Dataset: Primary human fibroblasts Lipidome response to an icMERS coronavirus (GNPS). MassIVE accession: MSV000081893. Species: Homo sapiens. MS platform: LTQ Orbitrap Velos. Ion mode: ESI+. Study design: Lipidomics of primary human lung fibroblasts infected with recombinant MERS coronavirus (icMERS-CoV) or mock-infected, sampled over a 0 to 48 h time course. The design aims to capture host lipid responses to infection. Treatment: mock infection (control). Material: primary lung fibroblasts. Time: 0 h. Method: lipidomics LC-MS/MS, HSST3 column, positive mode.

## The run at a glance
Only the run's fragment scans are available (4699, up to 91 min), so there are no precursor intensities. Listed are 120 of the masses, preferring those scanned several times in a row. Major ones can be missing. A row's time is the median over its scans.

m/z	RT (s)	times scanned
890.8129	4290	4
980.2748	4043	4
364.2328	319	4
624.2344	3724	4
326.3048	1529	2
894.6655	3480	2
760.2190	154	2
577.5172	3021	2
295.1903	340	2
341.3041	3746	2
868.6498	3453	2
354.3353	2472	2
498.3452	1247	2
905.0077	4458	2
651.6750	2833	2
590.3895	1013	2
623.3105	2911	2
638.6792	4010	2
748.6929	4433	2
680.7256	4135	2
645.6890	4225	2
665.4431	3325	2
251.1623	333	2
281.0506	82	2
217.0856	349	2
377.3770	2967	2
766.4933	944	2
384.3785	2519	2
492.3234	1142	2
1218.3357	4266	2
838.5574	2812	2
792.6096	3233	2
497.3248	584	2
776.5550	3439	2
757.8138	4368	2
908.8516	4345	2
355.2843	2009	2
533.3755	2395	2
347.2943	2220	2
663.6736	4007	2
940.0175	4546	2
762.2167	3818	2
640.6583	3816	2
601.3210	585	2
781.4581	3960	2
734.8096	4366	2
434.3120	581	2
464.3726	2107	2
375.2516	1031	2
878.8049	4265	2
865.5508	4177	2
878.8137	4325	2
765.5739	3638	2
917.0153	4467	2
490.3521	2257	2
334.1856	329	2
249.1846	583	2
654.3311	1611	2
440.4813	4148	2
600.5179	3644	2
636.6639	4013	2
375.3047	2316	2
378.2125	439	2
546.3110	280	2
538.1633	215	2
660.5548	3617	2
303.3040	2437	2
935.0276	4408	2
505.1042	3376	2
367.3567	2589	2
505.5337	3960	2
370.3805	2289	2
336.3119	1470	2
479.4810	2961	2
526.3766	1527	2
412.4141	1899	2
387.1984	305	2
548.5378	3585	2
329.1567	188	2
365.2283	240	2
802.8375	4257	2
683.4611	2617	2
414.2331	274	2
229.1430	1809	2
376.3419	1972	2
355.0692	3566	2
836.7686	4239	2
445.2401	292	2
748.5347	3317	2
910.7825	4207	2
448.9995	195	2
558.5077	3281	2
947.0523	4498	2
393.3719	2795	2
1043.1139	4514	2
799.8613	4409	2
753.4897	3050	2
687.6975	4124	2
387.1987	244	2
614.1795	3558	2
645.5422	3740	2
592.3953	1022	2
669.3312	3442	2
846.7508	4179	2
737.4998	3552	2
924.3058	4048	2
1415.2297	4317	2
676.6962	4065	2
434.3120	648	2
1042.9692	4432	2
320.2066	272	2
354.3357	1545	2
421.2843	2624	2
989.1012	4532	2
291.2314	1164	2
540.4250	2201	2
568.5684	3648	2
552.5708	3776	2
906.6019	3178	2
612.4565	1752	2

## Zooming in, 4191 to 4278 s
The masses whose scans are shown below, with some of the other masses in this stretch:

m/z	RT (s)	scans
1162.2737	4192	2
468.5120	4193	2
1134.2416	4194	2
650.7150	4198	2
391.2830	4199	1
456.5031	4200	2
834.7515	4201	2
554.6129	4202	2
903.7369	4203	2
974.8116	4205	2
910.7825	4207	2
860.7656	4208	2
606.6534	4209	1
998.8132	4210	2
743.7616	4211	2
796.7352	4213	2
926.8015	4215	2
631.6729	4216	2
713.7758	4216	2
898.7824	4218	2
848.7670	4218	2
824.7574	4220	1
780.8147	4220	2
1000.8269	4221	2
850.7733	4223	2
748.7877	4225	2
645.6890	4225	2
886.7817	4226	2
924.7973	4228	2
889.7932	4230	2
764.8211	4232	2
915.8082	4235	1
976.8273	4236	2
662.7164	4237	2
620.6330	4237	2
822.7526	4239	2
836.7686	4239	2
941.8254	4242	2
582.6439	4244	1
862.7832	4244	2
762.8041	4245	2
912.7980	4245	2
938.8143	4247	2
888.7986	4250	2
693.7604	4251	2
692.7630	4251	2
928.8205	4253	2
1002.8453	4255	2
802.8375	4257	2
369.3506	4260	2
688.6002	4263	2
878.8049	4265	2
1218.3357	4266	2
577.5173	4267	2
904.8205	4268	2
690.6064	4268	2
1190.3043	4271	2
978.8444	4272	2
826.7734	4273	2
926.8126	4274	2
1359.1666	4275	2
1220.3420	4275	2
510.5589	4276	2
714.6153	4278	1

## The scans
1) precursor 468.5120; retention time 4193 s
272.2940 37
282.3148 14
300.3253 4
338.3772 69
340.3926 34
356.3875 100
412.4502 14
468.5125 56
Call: C31H66NO+; most likely C31H66NO as [M]+. No structure assigned. (p = 0.74). Likely class: Organonitrogen compounds.
Peak assignments: 272.2940 C17H38NO+ | 282.3148 C19H40N+ | 300.3253 C19H42NO+ | 338.3772 C23H48N+ | 340.3926 C23H50N+ | 356.3875 C23H50NO+ | 412.4502 C27H58NO+ loss of C4H8 | 468.5125 C31H66NO+ (precursor)

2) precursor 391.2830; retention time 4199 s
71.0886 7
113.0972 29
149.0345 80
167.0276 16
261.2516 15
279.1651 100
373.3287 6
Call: Best ion formula, uncertain: C24H39O4+. A better scan would help confirm this. Much of the strong signal is not assigned to this ion.

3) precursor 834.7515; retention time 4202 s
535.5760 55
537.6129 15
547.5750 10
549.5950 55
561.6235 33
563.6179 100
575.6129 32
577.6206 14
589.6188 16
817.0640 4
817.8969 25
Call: Ion formula C52H100NO6+; adduct and structure open. A better scan would help confirm this.

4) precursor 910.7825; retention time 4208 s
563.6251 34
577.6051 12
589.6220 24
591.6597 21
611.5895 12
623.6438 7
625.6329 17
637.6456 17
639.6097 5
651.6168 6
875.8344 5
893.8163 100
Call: Best ion formula, uncertain: C58H104NO6+.

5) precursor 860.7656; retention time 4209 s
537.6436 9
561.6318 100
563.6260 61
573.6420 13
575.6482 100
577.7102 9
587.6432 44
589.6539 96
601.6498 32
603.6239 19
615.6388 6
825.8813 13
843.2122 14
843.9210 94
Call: Ion formula C54H102NO6+; adduct and structure open. (p = 0.96). Likely class: Glycerolipids. A better scan would help confirm this.
Peak assignments: 561.6318 C40H81+ | 575.6482 C41H83+ | 587.6432 C42H83+ | 615.6388 C43H83O+

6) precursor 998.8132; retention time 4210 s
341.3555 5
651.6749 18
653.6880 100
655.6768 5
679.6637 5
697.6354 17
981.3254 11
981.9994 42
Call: Best ion formula, uncertain: C65H108NO6+.

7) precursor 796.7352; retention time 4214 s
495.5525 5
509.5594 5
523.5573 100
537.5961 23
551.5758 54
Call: Best ion formula, uncertain: C49H98NO6+.

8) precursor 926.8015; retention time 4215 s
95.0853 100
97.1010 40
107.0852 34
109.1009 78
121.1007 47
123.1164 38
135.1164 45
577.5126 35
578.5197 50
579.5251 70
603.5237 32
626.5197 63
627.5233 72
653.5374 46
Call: Best ion formula, uncertain: C59H106NO6+. The selected precursor is its M+2 isotope peak. (p = 0.79)

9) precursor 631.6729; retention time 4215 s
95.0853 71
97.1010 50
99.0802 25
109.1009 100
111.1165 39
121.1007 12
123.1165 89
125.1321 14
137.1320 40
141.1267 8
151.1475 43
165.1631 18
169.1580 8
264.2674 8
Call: Best ion formula, uncertain: C44H87O+. (p = 0.59).
Peak assignments: 95.0853 C7H11+ | 97.1010 C7H13+ | 99.0802 C6H11O+ | 109.1009 C8H13+ | 111.1165 C8H15+ | 121.1007 C9H13+ | 123.1165 C9H15+ | 125.1321 C9H17+ | 137.1320 C10H17+ | 141.1267 C9H17O+ | 151.1475 C11H19+ | 165.1631 C12H21+ | 169.1580 C11H21O+

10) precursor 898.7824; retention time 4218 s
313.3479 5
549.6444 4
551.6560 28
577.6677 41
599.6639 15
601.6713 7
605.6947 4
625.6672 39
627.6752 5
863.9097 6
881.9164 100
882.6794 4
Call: Best ion formula, uncertain: C57H104NO6+. Much of the strong signal is not assigned to this ion.

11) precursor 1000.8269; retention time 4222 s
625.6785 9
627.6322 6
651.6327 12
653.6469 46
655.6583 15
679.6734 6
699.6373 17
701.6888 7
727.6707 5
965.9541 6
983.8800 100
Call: Best ion formula, uncertain: C65H110NO6+. A better scan would help confirm this.

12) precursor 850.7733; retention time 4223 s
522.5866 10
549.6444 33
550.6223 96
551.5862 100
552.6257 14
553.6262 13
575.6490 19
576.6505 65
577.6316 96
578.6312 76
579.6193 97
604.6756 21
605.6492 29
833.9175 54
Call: Best ion formula, uncertain: C53H102NO6+. The selected precursor is its M+2 isotope peak.

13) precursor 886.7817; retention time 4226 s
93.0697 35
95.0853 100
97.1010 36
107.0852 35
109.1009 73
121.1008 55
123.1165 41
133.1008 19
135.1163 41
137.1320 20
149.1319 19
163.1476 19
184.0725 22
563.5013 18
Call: Best ion formula, uncertain: C56H104NO6+.
Peak assignments: 93.0697 C7H9+ | 95.0853 C7H11+ | 97.1010 C7H13+ | 107.0852 C8H11+ | 109.1009 C8H13+ | 121.1008 C9H13+ | 123.1165 C9H15+ | 133.1008 C10H13+ | 135.1163 C10H15+ | 137.1320 C10H17+ | 149.1319 C11H17+ | 163.1476 C12H19+ | 563.5013 C36H67O4+

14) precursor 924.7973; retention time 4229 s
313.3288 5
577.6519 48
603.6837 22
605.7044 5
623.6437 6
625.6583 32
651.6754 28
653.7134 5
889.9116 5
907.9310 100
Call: Best ion formula, uncertain: C59H106NO6+. A better scan would help confirm this.

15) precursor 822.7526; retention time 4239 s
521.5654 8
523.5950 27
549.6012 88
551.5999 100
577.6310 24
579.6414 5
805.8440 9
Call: Best ion formula, uncertain: C51H100NO6+.

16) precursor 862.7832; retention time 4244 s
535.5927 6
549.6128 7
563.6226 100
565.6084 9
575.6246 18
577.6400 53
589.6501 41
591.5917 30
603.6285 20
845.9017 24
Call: Best ion formula, uncertain: C54H104NO6+. A better scan would help confirm this.

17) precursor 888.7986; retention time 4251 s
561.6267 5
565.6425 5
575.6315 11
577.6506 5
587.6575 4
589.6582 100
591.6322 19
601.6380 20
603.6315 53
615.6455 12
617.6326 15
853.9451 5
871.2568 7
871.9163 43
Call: Best ion formula, uncertain: C56H106NO6+.

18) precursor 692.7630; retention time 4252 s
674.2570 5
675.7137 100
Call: Likely inorganic or metal-containing ion. A better scan would help confirm this. (p = 0.75)

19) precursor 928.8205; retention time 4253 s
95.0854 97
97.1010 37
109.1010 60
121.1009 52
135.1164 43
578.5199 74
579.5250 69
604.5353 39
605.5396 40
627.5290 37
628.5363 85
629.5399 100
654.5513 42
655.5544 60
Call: Best ion formula, uncertain: C59H108NO6+. The selected precursor is its M+2 isotope peak. (p = 0.51)

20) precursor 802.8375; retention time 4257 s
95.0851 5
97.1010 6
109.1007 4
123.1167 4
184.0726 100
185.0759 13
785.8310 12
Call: Fragments with one fitting formula: 97.1010 C7H13+, 95.0851 C7H11+.

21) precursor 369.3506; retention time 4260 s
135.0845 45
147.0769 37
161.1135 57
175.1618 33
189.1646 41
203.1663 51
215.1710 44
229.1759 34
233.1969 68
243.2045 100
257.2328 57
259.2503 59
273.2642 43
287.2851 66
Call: Ion formula C27H45+; adduct and structure open. A better scan would help confirm this. Much of the strong signal is not assigned to this ion.

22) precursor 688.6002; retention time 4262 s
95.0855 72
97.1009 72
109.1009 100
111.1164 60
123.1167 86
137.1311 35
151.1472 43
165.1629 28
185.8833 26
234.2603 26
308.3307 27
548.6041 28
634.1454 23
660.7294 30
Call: Best ion formula, uncertain: C47H78NO2+. (p = 0.51).
Peak assignments: 95.0855 C7H11+ | 97.1009 C7H13+ | 109.1009 C8H13+ | 111.1164 C8H15+ | 123.1167 C9H15+ | 137.1311 C10H17+ | 151.1472 C11H19+ | 165.1629 C12H21+ | 308.3307 C21H42N+

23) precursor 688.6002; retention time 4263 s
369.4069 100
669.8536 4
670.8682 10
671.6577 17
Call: Probably CE 20:5, C47H74O2, as [M+NH4]+. A better scan would help confirm this. (p = 0.81).
Peak assignments: 369.4069 C25H53O+

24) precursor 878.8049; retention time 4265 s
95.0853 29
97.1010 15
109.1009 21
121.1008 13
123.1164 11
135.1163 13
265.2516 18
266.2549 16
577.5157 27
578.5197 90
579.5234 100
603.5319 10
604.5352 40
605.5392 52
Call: Best ion formula, uncertain: C55H106NO6+. The selected precursor is its M+2 isotope peak. (p = 0.81)

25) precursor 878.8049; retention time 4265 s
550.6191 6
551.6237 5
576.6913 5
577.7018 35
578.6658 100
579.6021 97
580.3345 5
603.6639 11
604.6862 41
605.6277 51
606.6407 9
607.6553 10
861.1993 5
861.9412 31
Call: Best ion formula, uncertain: C55H106NO6+. The selected precursor is its M+2 isotope peak.

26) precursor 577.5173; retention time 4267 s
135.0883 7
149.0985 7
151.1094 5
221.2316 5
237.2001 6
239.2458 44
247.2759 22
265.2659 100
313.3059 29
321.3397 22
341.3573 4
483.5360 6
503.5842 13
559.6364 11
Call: Ion formula C37H69O4+; adduct and structure open. A better scan would help confirm this.

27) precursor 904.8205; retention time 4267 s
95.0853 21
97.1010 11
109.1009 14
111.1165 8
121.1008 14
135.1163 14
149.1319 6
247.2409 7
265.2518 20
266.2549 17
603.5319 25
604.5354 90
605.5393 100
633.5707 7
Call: Best ion formula, uncertain: C57H108NO6+. The selected precursor is its M+2 isotope peak. (p = 0.74)

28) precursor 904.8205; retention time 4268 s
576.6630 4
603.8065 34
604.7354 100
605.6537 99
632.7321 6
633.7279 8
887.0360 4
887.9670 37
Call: Best ion formula, uncertain: C57H108NO6+. The selected precursor is its M+2 isotope peak.

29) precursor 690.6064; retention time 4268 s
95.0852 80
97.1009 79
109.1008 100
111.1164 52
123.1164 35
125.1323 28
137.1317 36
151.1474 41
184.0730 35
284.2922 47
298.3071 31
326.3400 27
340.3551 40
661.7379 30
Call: Fragments with one fitting formula: 151.1474 C11H19+, 137.1317 C10H17+, 125.1323 C9H17+, 123.1164 C9H15+, 111.1164 C8H15+, 109.1008 C8H13+, 97.1009 C7H13+, 95.0852 C7H11+. Tentative formulas, best first: C43H80NO5+, score 0.11.

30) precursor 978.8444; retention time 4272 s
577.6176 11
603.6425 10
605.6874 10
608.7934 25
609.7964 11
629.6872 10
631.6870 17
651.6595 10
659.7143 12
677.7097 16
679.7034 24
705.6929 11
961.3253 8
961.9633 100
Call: Best ion formula, uncertain: C63H112NO6+.

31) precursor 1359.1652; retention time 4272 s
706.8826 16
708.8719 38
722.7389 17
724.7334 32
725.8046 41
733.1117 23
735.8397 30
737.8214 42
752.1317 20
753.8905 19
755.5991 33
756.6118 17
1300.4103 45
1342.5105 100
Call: Best ion formula, uncertain: C94H152NO4+. Another ion of the same compound would help confirm this. Much of the strong signal is not assigned to this ion.

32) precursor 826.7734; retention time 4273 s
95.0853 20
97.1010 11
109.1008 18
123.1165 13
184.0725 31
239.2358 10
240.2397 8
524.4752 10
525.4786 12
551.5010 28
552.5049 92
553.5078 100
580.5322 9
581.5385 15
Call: Fragments with one fitting formula: 123.1165 C9H15+, 109.1008 C8H13+, 97.1010 C7H13+, 95.0853 C7H11+.

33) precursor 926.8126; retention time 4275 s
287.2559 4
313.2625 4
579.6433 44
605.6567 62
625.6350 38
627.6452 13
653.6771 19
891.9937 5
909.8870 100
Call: Best ion formula, uncertain: C59H108NO6+. A better scan would help confirm this. (p = 0.70).
Peak assignments: 287.2559 C17H35O3+ | 579.6433 C40H83O+ | 605.6567 C42H85O+ | 627.6452 C44H83O+ | 653.6771 C43H89O3+

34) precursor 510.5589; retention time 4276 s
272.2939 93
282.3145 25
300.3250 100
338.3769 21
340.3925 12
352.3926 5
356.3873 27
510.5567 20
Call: C34H72NO+; most likely C34H72NO as [M]+. No structure assigned. (p = 0.75).
Peak assignments: 272.2939 C17H38NO+ | 282.3145 C19H40N+ | 300.3250 C19H42NO+ | 338.3769 C23H48N+ | 340.3925 C23H50N+ | 352.3926 C24H50N+ | 356.3873 C23H50NO+ | 510.5567 C34H72NO+ (precursor)
Possible structures for C34H72NO [M]+ (probability): CCCCCCCCCCCCCCCCC[N+](CCO)(CCCC)CCCCCCCCCCC (in silico): 0.14 | other: 0.86

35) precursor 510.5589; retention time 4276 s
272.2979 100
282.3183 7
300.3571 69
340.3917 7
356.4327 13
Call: Ion formula C34H72NO+; adduct and structure open. A better scan would help confirm this. Much of the strong signal is not assigned to this ion.

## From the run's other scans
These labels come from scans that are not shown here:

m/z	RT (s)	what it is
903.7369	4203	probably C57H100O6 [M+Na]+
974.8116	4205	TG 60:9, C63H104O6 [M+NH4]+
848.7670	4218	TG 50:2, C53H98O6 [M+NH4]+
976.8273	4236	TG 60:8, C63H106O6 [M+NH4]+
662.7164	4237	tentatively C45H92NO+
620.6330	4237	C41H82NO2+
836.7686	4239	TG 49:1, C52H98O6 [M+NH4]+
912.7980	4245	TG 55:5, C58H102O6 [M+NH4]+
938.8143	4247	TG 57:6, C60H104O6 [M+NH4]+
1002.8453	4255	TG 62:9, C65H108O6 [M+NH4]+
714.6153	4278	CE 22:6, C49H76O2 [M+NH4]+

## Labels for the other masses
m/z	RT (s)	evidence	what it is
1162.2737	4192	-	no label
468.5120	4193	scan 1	probably C31H66NO [M]+
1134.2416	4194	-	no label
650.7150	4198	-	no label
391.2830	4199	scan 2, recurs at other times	tentatively C24H39O4+ (the spectrum may be mixed) (perhaps background, or a peak's tail)
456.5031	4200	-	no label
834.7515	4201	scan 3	probably C52H100NO6+
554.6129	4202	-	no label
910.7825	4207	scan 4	tentatively C58H104NO6+
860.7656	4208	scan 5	probably C54H102NO6+
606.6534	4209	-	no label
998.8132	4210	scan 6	tentatively C65H108NO6+
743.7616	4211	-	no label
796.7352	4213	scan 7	tentatively C49H98NO6+
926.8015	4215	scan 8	perhaps an isotope peak of C59H106NO6+
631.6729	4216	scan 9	tentatively C44H87O+
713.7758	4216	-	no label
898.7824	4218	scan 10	tentatively C57H104NO6+ (the spectrum may be mixed)
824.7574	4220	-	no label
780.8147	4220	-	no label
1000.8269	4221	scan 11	tentatively C65H110NO6+
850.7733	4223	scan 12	perhaps an isotope peak of C53H102NO6+
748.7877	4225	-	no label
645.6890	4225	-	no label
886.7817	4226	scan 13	tentatively C56H104NO6+
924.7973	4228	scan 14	tentatively C59H106NO6+
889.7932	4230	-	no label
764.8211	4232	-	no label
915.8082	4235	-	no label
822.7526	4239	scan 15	tentatively C51H100NO6+
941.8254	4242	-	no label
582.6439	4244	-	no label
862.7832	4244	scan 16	tentatively C54H104NO6+
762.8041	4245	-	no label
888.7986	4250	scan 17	tentatively C56H106NO6+
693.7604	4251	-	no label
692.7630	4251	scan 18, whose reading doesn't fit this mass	no label
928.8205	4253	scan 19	perhaps an isotope peak of C59H108NO6+
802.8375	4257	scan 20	no label
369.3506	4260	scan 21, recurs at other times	probably C27H45+ (the spectrum may be mixed) (perhaps background, or a peak's tail)
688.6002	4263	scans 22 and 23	likely CE 20:5, C47H74O2 [M+NH4]+
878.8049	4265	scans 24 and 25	perhaps an isotope peak of C55H106NO6+
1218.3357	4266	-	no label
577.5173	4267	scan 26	probably C37H69O4+
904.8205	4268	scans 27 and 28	perhaps an isotope peak of C57H108NO6+
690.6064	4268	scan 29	no label
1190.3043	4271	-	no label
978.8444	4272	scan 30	tentatively C63H112NO6+
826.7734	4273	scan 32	no label
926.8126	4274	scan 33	tentatively C59H108NO6+
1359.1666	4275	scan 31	tentatively C94H152NO4+ (the spectrum may be mixed)
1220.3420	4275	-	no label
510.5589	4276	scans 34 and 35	probably C34H72NO [M]+